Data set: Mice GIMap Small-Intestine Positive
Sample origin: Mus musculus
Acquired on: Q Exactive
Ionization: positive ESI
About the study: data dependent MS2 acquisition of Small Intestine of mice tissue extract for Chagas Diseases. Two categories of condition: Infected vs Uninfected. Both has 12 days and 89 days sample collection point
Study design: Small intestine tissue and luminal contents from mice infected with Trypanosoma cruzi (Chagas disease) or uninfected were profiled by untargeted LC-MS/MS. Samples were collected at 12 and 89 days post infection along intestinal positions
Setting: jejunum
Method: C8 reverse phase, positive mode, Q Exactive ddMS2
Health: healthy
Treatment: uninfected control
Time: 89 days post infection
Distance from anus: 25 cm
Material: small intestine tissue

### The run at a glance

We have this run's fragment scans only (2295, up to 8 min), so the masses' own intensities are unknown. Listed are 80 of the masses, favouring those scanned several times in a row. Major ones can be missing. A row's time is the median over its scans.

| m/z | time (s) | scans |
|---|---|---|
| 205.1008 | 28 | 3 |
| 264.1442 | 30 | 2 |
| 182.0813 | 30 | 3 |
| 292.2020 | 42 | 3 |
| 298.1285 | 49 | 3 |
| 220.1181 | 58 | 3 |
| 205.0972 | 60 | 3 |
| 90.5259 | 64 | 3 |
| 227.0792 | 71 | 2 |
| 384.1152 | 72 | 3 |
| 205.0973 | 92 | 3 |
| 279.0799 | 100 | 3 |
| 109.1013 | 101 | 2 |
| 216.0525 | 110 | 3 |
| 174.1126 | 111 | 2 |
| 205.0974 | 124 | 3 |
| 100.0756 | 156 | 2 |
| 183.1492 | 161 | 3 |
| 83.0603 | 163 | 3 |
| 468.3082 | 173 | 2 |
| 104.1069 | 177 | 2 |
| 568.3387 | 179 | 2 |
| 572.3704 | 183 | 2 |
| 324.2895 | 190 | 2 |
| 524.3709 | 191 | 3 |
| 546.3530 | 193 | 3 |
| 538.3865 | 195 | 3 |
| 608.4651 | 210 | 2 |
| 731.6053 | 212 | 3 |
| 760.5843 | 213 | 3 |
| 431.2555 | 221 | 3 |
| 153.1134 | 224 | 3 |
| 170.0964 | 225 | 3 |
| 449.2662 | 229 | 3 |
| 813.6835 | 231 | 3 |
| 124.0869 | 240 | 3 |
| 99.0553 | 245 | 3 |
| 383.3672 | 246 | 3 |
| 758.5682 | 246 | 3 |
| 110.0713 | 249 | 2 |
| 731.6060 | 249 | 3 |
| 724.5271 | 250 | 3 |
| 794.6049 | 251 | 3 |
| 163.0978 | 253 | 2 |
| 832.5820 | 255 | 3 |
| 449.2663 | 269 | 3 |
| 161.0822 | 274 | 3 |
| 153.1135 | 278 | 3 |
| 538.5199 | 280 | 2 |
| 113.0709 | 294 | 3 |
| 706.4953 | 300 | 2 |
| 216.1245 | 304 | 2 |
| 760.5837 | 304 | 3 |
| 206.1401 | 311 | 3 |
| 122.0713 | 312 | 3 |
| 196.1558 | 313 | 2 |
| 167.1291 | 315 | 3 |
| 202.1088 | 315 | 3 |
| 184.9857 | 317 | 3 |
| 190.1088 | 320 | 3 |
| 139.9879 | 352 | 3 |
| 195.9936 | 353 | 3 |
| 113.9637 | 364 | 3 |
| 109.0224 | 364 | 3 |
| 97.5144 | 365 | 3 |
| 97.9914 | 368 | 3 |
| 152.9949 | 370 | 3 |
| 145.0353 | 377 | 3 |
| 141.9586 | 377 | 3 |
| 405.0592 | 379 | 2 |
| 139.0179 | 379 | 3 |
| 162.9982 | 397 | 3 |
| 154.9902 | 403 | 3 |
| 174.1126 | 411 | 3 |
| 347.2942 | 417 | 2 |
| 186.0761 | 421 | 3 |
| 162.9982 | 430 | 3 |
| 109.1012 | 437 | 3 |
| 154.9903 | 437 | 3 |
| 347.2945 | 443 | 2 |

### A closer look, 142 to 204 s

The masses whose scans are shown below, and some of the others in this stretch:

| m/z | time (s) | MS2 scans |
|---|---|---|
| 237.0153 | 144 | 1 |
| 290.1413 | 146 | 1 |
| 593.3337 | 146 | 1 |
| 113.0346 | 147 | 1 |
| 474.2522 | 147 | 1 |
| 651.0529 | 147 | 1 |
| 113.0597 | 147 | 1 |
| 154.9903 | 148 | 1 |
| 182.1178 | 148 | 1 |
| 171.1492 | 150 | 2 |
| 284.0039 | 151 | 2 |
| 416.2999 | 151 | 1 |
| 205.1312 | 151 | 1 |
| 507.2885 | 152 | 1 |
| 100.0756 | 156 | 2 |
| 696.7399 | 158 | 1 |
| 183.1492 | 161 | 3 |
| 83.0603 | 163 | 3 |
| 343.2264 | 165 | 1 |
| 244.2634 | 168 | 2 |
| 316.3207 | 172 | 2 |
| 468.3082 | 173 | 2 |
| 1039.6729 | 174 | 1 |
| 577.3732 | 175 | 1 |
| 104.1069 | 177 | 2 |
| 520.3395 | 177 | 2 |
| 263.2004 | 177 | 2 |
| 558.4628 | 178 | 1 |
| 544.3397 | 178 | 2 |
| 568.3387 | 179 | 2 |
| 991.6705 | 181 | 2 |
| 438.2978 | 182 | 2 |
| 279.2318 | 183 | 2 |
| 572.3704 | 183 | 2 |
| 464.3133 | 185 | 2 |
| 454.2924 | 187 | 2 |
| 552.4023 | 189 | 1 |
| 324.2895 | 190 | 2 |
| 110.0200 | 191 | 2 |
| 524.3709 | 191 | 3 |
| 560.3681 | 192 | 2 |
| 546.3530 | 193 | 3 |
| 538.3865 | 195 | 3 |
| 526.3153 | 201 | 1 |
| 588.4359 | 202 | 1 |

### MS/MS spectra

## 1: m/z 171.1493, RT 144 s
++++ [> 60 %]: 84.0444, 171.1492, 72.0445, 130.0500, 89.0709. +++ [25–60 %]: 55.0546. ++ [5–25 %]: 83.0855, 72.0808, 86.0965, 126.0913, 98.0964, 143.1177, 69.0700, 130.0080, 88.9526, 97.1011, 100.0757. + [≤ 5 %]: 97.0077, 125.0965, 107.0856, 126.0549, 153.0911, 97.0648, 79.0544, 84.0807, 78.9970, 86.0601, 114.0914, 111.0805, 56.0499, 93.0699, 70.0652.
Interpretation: Ion C9H19N2O+, likely [M+H]+ of C9H18N2O; structure open. (p = 0.77).
Candidates for C9H18N2O [M+H]+, with the chance of each:
- 3-Cyclohexyl-1,1-dimethylurea, CN(C)C(=O)NC1CCCCC1 20%
- other 80%

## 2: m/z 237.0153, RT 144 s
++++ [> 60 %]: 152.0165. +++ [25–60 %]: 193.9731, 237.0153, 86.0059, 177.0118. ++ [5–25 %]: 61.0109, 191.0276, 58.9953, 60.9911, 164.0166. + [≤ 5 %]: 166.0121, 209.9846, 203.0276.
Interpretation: Assigned product ions: 152.0165 C7H6NOS+, 86.0059 C3H4NS+. [M+H]+ of C10H8N2OS2; best candidate, uncertain: 2-(4,5-dihydro-1,3-thiazol-2-yl)-1,3-benzothiazol-6-ol, Oc1ccc2nc(C3=NCCS3)sc2c1. (p = 0.54). Likely class: Benzothiazoles.
Candidates for C10H8N2OS2 [M+H]+, with the chance of each:
- 2-(4,5-dihydro-1,3-thiazol-2-yl)-1,3-benzothiazol-6-ol, Oc1ccc2nc(C3=NCCS3)sc2c1 54%
- 2-(4,5-dihydro-1,3-thiazol-2-yl)-1,3-benzothiazol-4-ol, Oc1cccc2sc(C3=NCCS3)nc12 7%
- other 39%

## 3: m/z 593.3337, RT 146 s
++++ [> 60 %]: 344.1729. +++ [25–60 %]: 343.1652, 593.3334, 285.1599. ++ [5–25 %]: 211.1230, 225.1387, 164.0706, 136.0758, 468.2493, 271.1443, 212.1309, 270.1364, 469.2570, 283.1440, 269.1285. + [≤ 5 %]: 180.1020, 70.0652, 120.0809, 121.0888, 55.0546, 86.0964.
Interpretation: Ion C33H45N4O6+, likely [M+H]+ of C33H44N4O6; structure open. (p = 0.74). Likely class: Tetrapyrroles and derivatives.
Candidates for C33H44N4O6 [M+H]+, with the chance of each:
- CCC1=C(C)C(CC2=NC(=Cc3[nH]c(CC4NC(=O)C(C)C4CC)c(C)c3CCC(=O)O)C(CCC(=O)O)=C2C)NC1=O (in silico) 17%
- other 83%

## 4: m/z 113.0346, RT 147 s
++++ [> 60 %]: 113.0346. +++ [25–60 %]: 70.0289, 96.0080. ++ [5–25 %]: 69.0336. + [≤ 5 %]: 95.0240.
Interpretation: Neutral losses: NH3 to 96.0080, HNCO to 70.0289. Tentatively Uracil, O=c1cc[nH]c(=O)[nH]1 or a related isomer (C4H4N2O2, [M+H]+). (p = 0.58). Likely class: Diazines.
Candidates for C4H4N2O2 [M+H]+, with the chance of each:
- Uracil, O=c1cc[nH]c(=O)[nH]1 40%
- other 60%

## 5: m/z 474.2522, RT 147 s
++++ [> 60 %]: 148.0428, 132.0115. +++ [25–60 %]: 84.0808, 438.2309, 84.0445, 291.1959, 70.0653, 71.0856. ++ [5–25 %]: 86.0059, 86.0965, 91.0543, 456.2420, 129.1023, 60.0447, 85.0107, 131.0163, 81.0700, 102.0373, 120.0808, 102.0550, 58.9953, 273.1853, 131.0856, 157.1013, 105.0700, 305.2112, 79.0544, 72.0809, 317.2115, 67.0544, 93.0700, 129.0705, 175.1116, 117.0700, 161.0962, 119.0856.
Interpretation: Neutral losses: H2O to 456.2420, 2 H2O to 438.2309. Peaks explained: 438.2309 C23H36NO5S+, 291.1959 C18H27O3+, 148.0428 C5H10NO2S+, 132.0115 C4H6NO2S+, 84.0808 C5H10N+, 84.0445 C4H6NO+. Ion C23H40NO7S+, likely [M+H]+ of C23H39NO7S; structure open. (p = 0.76)

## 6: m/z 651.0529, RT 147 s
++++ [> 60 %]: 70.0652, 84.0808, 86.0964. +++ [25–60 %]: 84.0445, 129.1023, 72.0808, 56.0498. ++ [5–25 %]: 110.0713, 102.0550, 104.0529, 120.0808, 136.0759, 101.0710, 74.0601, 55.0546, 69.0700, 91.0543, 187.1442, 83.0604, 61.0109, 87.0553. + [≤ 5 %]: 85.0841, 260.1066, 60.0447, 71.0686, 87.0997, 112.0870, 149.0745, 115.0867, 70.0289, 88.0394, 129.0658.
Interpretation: Fragments with one fitting formula: 129.1023 C6H13N2O+, 86.0964 C5H12N+, 84.0808 C5H10N+, 84.0445 C4H6NO+, 70.0652 C4H8N+. Possible markers: 86.0964 (leucine or isoleucine immonium), 84.0808 (lysine or pipecolate immonium), 84.0445 (glutamate or glutamine fragment).

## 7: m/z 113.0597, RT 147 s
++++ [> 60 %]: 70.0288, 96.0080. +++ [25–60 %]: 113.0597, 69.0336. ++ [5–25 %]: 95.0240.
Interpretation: Composition C6H9O2+; not identified further.

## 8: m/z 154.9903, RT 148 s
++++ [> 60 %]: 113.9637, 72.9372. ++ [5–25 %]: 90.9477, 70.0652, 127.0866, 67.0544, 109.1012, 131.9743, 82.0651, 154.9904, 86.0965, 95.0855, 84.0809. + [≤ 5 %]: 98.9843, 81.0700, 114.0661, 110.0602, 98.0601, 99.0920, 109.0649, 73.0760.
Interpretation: Likely iron adduct ion: FeC4H7N2O+. (p = 0.94)

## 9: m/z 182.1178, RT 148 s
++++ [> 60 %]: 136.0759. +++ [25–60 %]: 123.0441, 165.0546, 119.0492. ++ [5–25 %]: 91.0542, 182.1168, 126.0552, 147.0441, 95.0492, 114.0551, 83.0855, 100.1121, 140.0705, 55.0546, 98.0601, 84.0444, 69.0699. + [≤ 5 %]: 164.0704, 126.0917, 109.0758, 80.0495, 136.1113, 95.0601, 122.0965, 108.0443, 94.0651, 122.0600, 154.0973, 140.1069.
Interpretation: Neutral losses: C2H6O to 136.0759, C4H8 to 126.0552, C3H9N to 123.0441, C3H9NO2 to 91.0542. Assigned product ions: 136.0759 C8H10NO+, 126.0552 C6H8NO2+, 123.0441 C7H7O2+, 119.0492 C8H7O+, 95.0492 C6H7O+, 91.0542 C7H7+. Ion C10H16NO2+, likely [M+H]+ of C10H15NO2; structure open. (p = 0.89).
Candidates for C10H15NO2 [M+H]+, with the chance of each:
- Etilefrine, CCNCC(O)c1cccc(O)c1 36%
- other 64%

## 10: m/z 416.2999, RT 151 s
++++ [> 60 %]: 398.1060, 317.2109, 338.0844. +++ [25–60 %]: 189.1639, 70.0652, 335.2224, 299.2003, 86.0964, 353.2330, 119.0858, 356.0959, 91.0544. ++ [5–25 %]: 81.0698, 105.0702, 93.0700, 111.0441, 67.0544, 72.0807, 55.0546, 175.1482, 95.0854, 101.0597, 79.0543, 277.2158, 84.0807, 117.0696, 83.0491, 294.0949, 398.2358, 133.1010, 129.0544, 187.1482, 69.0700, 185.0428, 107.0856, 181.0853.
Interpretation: Fragments with one fitting formula: 119.0858 C9H11+, 91.0544 C7H7+, 86.0964 C5H12N+, 81.0698 C6H9+, 70.0652 C4H8N+. Possible markers: 91.0544 (benzyl or tropylium), 86.0964 (leucine or isoleucine immonium), 70.0652 (proline immonium).

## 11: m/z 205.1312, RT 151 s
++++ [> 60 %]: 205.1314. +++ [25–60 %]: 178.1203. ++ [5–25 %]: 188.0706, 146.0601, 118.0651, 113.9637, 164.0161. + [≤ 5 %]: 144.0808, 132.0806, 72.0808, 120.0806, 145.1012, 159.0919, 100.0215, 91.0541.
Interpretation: Neutral losses: HCN to 178.1203. Tentative composition C10H18N2NaO+. (p = 0.77)

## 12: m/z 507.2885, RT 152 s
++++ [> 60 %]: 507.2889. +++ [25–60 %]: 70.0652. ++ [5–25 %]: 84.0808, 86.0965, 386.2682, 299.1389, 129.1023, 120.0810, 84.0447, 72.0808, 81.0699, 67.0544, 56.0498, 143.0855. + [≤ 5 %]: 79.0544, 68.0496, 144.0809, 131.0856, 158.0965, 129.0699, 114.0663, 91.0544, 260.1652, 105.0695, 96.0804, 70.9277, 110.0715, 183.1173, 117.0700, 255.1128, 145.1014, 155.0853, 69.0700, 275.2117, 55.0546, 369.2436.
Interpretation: Tentative formulas, best first: C27H43N2O5S+ 0.89. If C27H43N2O5S+: fragment formulas: 386.2682 C24H36NO3+, 299.1389 C17H19N2O3+, 129.1023 C6H13N2O+, 86.0965 C5H12N+, 84.0808 C5H10N+, 70.0652 C4H8N+.

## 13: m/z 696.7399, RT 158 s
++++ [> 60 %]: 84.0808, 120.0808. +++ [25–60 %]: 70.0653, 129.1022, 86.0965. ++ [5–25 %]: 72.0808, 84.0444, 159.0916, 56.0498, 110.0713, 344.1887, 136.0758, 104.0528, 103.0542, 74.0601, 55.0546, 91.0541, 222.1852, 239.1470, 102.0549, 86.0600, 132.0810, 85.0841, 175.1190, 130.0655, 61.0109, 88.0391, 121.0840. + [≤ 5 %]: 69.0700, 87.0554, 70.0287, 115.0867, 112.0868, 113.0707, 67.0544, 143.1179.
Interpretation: Fragments with one fitting formula: 129.1022 C6H13N2O+, 120.0808 C8H10N+, 86.0965 C5H12N+, 84.0808 C5H10N+, 70.0653 C4H8N+. Possible markers: 120.0808 (phenylalanine immonium), 86.0965 (leucine or isoleucine immonium), 84.0808 (lysine or pipecolate immonium). Tentative formulas, best first: C49H94N+ 0.26.

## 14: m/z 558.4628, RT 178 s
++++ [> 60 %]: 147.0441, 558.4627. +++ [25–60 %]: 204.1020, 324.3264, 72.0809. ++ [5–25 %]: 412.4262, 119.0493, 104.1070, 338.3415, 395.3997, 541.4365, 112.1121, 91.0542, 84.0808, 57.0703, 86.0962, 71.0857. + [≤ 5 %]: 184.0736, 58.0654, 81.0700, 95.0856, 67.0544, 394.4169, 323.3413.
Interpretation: Ion C34H60N3O3+, likely [M+H]+ of C34H59N3O3; structure open. (p = 0.91)

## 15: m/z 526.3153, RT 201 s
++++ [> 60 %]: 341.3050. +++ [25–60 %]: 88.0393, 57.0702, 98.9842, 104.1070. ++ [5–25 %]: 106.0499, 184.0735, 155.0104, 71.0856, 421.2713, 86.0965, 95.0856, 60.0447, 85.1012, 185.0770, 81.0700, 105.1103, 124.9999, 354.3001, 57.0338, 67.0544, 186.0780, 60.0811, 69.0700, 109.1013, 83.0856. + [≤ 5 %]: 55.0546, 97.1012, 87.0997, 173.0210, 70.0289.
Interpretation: Peaks explained: 341.3050 C21H41O3+, 106.0499 C3H8NO3+, 104.1070 C5H14NO+, 98.9842 H4O4P+, 88.0393 C3H6NO2+, 57.0702 C4H9+. A weak lead: LPS 18:0, C24H48NO9P, [M+H]+. (p = 0.68)

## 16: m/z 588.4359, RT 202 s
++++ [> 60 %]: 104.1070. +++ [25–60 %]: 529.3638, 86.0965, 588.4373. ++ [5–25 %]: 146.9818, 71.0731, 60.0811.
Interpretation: Neutral losses: C3H9N to 529.3638. Assigned ions: 529.3638 C27H55NaO6P+, 146.9818 C2H5NaO4P+, 104.1070 C5H14NO+, 86.0965 C5H12N+, 60.0811 C3H10N+. Likely the lipid LPC O-22:0 (C30H64NO6P, [M+Na]+). (p = 0.81)

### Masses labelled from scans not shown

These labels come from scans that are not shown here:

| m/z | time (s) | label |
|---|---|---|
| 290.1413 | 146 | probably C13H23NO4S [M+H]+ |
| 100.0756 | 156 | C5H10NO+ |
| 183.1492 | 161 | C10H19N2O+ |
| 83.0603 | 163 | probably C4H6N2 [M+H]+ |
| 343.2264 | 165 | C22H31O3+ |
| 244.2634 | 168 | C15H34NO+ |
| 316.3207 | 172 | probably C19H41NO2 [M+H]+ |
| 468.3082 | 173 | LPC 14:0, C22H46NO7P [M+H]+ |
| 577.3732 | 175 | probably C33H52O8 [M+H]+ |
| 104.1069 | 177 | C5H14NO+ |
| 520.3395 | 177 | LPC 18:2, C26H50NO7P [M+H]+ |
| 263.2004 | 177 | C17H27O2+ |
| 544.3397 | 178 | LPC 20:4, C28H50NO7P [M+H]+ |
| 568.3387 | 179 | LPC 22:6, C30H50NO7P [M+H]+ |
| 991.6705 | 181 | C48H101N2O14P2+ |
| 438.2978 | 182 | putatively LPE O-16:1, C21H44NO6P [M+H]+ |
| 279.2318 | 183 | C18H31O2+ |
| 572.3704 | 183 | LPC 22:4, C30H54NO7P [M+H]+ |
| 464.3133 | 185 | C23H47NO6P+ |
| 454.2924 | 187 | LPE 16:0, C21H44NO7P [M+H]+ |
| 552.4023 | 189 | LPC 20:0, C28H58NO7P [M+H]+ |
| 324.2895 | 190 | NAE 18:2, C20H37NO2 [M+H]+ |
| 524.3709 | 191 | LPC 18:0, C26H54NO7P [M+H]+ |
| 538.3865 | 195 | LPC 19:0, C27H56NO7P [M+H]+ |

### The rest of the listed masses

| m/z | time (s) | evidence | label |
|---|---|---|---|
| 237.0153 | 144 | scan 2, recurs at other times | tentatively 2-(4,5-dihydro-1,3-thiazol-2-yl)-1,3-benzothiazol-6-ol, C10H8N2OS2 [M+H]+ (perhaps background, or a peak's tail) |
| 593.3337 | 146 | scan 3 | probably C33H44N4O6 [M+H]+ |
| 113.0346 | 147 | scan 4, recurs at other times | tentatively Uracil or an isomer, C4H4N2O2 [M+H]+ (perhaps background, or a peak's tail) |
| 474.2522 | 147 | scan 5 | probably C23H39NO7S [M+H]+ |
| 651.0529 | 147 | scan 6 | unassigned |
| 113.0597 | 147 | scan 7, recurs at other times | probably C6H9O2+ (perhaps background, or a peak's tail) |
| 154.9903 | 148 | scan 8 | probably an iron adduct ion |
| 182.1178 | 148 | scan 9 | probably C10H15NO2 [M+H]+ |
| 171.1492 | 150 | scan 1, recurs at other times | probably C9H18N2O [M+H]+ (perhaps background, or a peak's tail) |
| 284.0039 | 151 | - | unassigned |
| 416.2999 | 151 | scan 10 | unassigned |
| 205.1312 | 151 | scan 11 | tentatively C10H18N2NaO+ |
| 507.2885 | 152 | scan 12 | unassigned |
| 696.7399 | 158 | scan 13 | unassigned |
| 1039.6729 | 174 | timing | probably [2M+H]+ of the molecule that gives 520.3395 (LPC 18:2) |
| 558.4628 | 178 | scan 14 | probably C34H59N3O3 [M+H]+ |
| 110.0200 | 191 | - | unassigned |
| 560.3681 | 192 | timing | probably [M+Na]+ of the molecule that gives 538.3865 (LPC 19:0) |
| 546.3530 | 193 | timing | probably [M+Na]+ of the molecule that gives 524.3709 (LPC 18:0) |
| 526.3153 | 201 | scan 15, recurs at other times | tentatively LPS 18:0, C24H48NO9P [M+H]+ (perhaps background, or a peak's tail) |
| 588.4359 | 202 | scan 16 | likely LPC O-22:0, C30H64NO6P [M+Na]+ |

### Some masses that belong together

- At 177 s, 2 masses probably come from one molecule, LPC 18:2 (C26H50NO7P): 520.3395 [M+H]+ and 1039.6729 [2M+H]+.
- At 191 s, 2 masses probably come from one molecule, LPC 18:0 (C26H54NO7P): 524.3709 [M+H]+ and 546.3530 [M+Na]+.
- At 195 s, 2 masses probably come from one molecule, LPC 19:0 (C27H56NO7P): 538.3865 [M+H]+ and 560.3681 [M+Na]+.